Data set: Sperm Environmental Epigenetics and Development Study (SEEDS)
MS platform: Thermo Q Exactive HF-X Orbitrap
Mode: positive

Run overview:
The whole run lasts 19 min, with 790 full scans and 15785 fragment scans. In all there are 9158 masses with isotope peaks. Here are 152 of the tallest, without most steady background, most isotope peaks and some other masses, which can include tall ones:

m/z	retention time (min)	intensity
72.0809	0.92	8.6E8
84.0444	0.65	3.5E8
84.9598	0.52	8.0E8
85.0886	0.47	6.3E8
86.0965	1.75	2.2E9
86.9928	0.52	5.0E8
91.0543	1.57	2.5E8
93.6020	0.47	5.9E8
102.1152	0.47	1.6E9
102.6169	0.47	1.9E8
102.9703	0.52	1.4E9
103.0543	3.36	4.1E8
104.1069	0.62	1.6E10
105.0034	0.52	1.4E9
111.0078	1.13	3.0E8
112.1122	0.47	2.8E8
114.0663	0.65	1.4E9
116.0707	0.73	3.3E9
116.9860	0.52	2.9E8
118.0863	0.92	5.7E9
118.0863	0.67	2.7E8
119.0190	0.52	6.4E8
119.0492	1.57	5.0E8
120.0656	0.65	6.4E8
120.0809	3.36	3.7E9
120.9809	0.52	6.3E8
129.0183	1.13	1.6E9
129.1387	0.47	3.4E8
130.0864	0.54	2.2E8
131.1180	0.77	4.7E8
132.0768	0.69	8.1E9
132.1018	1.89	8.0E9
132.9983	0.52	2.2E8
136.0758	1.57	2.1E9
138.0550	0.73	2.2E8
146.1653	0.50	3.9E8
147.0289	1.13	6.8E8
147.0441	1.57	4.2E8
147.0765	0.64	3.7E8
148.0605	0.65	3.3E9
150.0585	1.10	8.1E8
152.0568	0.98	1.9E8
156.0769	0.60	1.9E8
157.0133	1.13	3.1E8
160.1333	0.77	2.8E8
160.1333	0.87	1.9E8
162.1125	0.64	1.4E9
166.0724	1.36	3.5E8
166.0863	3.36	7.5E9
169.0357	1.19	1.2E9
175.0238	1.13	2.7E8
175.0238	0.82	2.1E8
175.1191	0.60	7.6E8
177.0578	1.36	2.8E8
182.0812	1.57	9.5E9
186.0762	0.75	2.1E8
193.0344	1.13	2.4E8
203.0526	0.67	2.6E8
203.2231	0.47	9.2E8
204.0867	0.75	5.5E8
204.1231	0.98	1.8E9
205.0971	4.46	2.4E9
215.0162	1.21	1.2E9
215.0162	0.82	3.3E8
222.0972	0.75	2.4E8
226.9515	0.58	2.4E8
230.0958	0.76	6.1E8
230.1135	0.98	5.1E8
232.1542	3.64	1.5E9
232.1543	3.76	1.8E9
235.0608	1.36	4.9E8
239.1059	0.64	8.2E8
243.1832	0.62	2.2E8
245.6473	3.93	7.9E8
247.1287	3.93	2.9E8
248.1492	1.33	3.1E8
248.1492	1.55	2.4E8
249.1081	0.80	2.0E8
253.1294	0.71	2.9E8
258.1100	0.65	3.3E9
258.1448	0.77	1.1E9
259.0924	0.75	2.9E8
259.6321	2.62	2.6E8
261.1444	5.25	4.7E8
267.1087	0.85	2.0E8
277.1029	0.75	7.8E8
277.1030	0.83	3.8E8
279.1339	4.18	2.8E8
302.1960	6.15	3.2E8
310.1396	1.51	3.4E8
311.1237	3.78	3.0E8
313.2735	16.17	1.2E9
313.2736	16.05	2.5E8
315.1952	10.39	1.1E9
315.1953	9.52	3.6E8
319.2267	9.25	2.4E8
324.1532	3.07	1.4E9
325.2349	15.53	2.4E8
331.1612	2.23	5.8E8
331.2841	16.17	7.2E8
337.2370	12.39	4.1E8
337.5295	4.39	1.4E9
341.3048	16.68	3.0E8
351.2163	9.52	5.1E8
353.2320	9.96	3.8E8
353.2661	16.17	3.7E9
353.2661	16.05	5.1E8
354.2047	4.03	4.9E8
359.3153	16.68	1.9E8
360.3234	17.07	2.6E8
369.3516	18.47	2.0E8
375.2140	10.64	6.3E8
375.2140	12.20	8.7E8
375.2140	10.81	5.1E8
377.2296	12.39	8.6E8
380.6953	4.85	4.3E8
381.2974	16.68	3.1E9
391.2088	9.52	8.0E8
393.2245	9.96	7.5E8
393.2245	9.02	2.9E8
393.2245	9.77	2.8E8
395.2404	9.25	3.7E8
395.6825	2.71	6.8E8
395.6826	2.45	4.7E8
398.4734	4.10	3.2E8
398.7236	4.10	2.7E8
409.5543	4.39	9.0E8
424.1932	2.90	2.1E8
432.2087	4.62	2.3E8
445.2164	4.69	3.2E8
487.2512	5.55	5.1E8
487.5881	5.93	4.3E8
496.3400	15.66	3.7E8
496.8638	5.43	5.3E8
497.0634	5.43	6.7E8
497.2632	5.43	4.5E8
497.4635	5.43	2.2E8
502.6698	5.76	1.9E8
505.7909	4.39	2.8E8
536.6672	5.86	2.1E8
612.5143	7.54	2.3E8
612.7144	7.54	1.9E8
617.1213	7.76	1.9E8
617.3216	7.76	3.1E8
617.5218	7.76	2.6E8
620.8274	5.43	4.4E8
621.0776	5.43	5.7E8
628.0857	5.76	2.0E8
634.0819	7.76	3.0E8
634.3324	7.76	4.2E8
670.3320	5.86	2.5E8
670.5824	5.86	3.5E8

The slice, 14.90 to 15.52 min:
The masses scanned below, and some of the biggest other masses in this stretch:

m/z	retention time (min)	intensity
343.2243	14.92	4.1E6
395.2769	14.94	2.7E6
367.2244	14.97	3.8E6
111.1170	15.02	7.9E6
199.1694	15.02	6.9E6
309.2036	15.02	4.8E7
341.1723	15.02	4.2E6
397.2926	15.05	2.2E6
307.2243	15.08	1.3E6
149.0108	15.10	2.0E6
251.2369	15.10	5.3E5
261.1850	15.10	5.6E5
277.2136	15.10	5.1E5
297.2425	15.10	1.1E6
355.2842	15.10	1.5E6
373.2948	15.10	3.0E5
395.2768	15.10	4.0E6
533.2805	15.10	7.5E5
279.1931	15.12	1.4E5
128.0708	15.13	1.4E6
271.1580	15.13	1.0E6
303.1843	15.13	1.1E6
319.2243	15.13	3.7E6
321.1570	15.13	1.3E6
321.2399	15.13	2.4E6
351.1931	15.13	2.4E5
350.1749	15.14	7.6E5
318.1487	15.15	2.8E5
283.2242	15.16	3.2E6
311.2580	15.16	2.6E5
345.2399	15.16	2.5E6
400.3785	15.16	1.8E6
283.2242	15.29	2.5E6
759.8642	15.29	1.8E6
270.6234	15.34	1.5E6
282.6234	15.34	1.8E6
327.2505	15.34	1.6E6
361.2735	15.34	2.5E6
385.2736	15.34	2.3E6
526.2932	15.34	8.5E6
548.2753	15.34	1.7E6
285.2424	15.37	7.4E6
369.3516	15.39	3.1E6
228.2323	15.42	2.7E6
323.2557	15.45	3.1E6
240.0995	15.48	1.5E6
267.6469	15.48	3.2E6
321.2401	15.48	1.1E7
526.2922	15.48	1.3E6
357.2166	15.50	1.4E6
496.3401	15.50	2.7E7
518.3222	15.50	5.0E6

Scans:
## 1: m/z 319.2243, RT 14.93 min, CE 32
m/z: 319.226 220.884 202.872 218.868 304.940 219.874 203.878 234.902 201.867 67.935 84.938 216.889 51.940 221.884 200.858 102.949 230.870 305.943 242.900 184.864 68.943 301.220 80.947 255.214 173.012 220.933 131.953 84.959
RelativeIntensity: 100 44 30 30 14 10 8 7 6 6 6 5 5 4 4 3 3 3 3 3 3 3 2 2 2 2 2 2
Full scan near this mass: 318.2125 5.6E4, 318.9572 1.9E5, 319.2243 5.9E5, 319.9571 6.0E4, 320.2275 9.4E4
Ion formula probably C18H32NaO3+. Another ion of the same compound would help confirm this. Much of the strong signal is not assigned to this ion.

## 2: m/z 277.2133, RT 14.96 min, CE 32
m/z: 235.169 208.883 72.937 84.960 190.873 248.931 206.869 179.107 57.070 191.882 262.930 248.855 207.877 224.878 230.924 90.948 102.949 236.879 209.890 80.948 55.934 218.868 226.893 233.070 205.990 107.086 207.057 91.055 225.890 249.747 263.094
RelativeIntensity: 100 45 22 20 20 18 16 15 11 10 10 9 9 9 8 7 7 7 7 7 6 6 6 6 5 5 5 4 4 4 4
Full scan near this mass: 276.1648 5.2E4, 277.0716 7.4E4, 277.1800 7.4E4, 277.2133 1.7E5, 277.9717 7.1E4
Ion formula probably C18H29O2+. The spectrum may be mixed.

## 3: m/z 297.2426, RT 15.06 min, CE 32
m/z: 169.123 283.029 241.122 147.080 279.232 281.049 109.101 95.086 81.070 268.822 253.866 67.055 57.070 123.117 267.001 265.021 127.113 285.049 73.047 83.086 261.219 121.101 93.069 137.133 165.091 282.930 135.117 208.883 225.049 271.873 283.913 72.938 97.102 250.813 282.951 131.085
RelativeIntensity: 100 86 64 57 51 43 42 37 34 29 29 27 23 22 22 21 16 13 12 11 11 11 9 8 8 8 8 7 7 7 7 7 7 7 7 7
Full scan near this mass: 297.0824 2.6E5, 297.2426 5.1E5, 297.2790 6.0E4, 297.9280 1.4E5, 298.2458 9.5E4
Ion formula probably C18H33O3+. The spectrum may be mixed.
Assigned peaks: 279.232 = C18H31O2+ (loss of H2O); 169.123 = C10H17O2+; 147.080 = C10H11O+; 137.133 = C10H17+; 135.117 = C10H15+; 131.085 = C10H11+; 127.113 = C8H15O+; 123.117 = C9H15+; 121.101 = C9H13+; 109.101 = C8H13+; 97.102 = C7H13+; 95.086 = C7H11+; 93.069 = C7H9+; 83.086 = C6H11+; 81.070 = C6H9+; 67.055 = C5H7+; 57.070 = C4H9+

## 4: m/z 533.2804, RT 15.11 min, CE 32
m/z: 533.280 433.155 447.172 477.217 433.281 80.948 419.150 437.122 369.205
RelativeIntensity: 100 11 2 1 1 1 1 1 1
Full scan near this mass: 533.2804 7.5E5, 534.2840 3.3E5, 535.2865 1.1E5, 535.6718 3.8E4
Ion C35H37N2O3+, likely [M+H]+ of C35H36N2O3; structure open.
Assigned peaks: 533.280 = C35H37N2O3+ precursor; 477.217 = C31H29N2O3+ (loss of C4H8); 447.172 = C29H23N2O3+ (loss of C6H14); 433.155 = C28H21N2O3+

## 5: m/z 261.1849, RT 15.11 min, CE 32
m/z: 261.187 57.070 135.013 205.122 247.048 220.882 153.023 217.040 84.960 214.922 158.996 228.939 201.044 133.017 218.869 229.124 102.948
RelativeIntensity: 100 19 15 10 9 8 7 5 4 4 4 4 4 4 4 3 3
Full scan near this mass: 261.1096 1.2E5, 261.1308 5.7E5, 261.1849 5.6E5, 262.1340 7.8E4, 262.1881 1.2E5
The ion is C17H25O2+. A better scan would help confirm this. The spectrum may be mixed.

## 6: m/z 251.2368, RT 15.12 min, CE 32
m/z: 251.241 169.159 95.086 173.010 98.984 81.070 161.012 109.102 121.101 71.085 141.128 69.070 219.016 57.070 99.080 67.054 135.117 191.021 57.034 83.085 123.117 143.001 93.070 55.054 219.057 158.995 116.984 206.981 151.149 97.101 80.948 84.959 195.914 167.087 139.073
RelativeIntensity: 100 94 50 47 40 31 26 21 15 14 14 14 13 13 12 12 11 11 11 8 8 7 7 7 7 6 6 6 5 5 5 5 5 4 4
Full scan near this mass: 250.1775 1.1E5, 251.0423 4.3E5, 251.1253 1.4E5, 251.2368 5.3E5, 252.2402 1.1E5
Small ions: 169.159 C11H21O+, 151.149 C11H19+, 141.128 C9H17O+, 135.117 C10H15+, 123.117 C9H15+, 121.101 C9H13+, 97.101 C7H13+, 95.086 C7H11+, 93.070 C7H9+, 83.085 C6H11+, 81.070 C6H9+, 71.085 C5H11+, 69.070 C5H9+, 67.054 C5H7+, 57.070 C4H9+, 57.034 C3H5O+, 55.054 C4H7+. Formula: undetermined. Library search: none. The spectrum may be mixed.

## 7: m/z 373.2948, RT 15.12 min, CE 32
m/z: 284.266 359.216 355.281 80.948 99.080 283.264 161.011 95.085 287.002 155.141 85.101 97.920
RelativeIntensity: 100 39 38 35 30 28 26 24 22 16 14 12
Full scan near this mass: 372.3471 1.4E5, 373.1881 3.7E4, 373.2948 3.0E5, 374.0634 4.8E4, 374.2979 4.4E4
Ion formula probably C21H41O5+. A better scan would help confirm this. Much of the strong signal is not assigned to this ion.

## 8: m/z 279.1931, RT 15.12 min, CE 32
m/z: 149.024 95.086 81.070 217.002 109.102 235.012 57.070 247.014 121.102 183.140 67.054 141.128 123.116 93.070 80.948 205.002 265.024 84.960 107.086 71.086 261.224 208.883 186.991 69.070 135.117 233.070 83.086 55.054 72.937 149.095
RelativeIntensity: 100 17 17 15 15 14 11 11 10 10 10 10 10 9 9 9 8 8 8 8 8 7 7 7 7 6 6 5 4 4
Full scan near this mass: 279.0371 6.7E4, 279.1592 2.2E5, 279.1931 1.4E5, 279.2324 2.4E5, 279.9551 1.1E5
Small ions: 141.128 C9H17O+, 109.102 C8H13+, 95.086 C7H11+, 83.086 C6H11+, 81.070 C6H9+, 71.086 C5H11+, 69.070 C5H9+, 67.054 C5H7+, 57.070 C4H9+. Formula: undetermined. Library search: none. The spectrum may be mixed.

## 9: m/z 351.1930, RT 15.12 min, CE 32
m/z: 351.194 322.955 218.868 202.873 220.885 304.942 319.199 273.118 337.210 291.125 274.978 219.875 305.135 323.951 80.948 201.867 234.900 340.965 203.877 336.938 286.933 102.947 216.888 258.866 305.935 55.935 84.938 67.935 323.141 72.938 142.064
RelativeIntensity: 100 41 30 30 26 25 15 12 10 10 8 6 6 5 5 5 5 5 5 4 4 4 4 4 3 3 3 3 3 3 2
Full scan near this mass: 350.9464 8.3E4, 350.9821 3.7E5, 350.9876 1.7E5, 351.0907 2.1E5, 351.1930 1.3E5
Ion formula probably C21H28NaO3+. Another ion of the same compound would help confirm this. Much of the strong signal is not assigned to this ion. The spectrum may be mixed.

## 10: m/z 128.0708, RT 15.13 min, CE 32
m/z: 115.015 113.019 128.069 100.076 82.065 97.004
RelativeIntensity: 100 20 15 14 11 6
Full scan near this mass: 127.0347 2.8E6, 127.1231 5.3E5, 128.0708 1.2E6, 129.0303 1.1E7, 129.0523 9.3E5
Ion formula probably C6H10NO2+. This spectrum alone may not be enough to confirm it. Much of the strong signal is not assigned to this ion.

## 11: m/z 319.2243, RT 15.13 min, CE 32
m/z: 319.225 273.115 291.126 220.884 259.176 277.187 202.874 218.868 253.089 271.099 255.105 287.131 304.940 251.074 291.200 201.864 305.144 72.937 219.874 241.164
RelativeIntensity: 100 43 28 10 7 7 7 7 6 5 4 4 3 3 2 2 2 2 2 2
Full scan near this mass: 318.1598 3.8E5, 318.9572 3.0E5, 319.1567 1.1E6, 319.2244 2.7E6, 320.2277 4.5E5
The ion is C18H32NaO3+. Another ion of the same compound would help confirm this.

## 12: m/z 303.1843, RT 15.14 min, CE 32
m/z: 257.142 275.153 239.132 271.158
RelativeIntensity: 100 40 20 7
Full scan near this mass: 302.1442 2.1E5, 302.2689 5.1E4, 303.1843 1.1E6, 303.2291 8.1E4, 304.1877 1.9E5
Reads as metal adduct ion.

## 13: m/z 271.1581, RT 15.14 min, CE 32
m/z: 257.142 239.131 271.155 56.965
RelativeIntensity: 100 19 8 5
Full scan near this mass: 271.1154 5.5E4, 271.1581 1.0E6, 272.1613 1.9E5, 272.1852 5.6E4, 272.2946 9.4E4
Reads as calcium adduct ion (CaC13H27O3+).

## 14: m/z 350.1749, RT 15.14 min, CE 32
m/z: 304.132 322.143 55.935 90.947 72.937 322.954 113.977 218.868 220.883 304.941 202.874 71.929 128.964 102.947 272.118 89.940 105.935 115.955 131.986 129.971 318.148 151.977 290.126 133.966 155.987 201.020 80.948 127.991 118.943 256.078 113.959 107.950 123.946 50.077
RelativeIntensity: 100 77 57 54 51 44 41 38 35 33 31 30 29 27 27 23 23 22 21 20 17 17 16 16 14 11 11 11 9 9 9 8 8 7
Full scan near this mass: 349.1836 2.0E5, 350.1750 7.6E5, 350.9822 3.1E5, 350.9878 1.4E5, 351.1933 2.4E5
Reads as iron adduct ion (FeC15H34O5+).

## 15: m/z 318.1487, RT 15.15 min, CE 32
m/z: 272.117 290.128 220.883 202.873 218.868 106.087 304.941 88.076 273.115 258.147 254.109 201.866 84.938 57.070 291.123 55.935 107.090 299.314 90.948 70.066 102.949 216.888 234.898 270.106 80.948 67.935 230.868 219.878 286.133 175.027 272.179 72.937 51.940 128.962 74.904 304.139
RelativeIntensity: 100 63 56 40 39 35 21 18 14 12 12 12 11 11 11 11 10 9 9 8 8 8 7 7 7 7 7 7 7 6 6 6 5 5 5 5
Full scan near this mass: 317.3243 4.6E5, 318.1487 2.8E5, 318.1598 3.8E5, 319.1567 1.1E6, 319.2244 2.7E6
Small ions: 106.087 C4H12NO2+, 88.076 C4H10NO+, 70.066 C4H8N+, 57.070 C4H9+. Formula: undetermined. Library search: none. The spectrum may be mixed.

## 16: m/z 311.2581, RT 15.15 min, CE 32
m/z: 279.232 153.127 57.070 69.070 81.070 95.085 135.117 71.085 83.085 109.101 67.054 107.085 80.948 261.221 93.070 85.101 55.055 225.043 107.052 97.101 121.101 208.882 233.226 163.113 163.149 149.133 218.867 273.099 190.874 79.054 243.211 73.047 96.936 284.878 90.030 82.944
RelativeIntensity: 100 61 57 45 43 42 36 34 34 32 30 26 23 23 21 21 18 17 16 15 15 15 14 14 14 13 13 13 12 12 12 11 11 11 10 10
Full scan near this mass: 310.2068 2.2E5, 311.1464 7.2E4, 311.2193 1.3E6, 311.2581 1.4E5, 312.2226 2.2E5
The ion is C19H35O3+.
Assigned peaks: 279.232 = C18H31O2+ (loss of CH4O); 261.221 = C18H29O+; 243.211 = C18H27+; 233.226 = C17H29+ (loss of C2H6O3); 163.149 = C12H19+; 153.127 = C10H17O+; 149.133 = C11H17+; 135.117 = C10H15+; 121.101 = C9H13+; 109.101 = C8H13+; 107.085 = C8H11+; 97.101 = C7H13+; 95.085 = C7H11+; 93.070 = C7H9+; 85.101 = C6H13+; 83.085 = C6H11+; 81.070 = C6H9+; 79.054 = C6H7+; 71.085 = C5H11+; 69.070 = C5H9+; 67.054 = C5H7+; 57.070 = C4H9+; 55.055 = C4H7+

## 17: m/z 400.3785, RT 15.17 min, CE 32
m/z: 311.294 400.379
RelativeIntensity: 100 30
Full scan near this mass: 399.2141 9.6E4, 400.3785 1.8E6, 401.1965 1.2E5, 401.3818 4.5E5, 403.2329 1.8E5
Ion C24H50NO3+, likely [M]+ of C24H50NO3; structure open.
Assigned peaks: 400.379 = C24H50NO3+ precursor; 311.294 = C20H39O2+ (loss of C4H11NO)
Candidates for C24H50NO3 [M]+, with the chance of each: 2-hydroxyethyl-dimethyl-(2-octadecanoyloxyethyl)azanium, CCCCCCCCCCCCCCCCCC(=O)OCC[N+](C)(C)CCO, p=49%; not listed, p=51%

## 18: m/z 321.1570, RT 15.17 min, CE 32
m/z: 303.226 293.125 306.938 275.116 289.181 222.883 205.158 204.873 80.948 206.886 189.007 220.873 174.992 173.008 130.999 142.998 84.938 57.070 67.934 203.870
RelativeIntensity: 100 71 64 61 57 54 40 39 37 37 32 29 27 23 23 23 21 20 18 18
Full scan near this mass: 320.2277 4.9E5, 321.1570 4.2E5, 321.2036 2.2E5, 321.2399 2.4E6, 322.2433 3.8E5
Losses from the precursor: C2H4 to 293.125, C2H6O to 275.116. Small ions: 57.070 C4H9+. Formula: undetermined. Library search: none. The spectrum may be mixed.

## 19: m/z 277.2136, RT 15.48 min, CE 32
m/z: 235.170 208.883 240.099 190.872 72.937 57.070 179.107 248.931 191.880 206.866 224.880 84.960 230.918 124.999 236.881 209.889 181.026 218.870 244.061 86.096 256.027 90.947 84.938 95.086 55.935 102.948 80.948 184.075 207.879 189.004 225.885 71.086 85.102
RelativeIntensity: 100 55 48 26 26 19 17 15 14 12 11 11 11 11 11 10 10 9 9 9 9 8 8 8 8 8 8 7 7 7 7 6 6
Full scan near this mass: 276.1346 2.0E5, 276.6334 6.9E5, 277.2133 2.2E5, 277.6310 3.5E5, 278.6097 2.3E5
Ion formula probably C18H29O2+. The spectrum may be mixed.

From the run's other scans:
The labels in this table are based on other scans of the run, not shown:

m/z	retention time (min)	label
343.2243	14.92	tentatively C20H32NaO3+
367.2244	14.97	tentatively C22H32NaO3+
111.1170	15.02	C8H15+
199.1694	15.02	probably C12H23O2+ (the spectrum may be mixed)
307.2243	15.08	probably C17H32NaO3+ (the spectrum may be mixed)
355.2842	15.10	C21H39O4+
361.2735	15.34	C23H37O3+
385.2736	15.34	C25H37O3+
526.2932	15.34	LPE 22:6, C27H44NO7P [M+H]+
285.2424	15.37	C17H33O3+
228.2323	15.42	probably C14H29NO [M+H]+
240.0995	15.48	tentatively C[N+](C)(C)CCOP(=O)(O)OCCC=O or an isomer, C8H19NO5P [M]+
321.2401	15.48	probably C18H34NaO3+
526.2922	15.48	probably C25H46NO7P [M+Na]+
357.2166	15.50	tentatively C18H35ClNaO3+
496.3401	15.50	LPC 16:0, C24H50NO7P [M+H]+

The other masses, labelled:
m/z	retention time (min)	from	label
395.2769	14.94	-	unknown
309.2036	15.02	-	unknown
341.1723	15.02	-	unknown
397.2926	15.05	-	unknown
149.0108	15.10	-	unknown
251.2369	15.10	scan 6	unknown
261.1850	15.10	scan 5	probably C17H25O2+ (the spectrum may be mixed)
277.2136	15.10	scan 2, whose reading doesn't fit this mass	unknown
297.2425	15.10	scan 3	tentatively C18H33O3+ (the spectrum may be mixed)
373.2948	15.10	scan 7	tentatively C21H41O5+ (the spectrum may be mixed)
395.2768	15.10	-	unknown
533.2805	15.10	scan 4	probably C35H36N2O3 [M+H]+
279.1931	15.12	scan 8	unknown
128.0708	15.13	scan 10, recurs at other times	tentatively C6H10NO2+ (the spectrum may be mixed) (perhaps background, or a peak's tail)
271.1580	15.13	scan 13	probably a calcium adduct ion
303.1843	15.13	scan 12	probably a metal adduct ion
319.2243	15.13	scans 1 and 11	tentatively C18H32NaO3+ (the spectrum may be mixed)
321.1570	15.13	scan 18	unknown
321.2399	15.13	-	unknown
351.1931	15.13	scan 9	tentatively C21H28NaO3+ (the spectrum may be mixed)
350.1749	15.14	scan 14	probably an iron adduct ion
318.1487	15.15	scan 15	unknown
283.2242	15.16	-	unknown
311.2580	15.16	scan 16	C19H35O3+
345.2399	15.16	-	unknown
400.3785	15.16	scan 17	probably C24H50NO3 [M]+
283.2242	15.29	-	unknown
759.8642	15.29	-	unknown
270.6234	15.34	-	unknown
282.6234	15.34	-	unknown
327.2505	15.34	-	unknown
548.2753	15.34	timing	probably [M+Na]+ of the molecule that gives 526.2932 (LPE 22:6)
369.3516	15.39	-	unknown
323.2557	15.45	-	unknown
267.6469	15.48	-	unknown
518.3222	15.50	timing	probably [M+Na]+ of the molecule that gives 496.3401 (LPC 16:0)

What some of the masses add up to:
- At 15.34 min, 2 masses probably come from one molecule, LPE 22:6 (C27H44NO7P): 526.2932 [M+H]+ and 548.2753 [M+Na]+.
- At 15.50 min, 2 masses probably come from one molecule, LPC 16:0 (C24H50NO7P): 496.3401 [M+H]+ and 518.3222 [M+Na]+.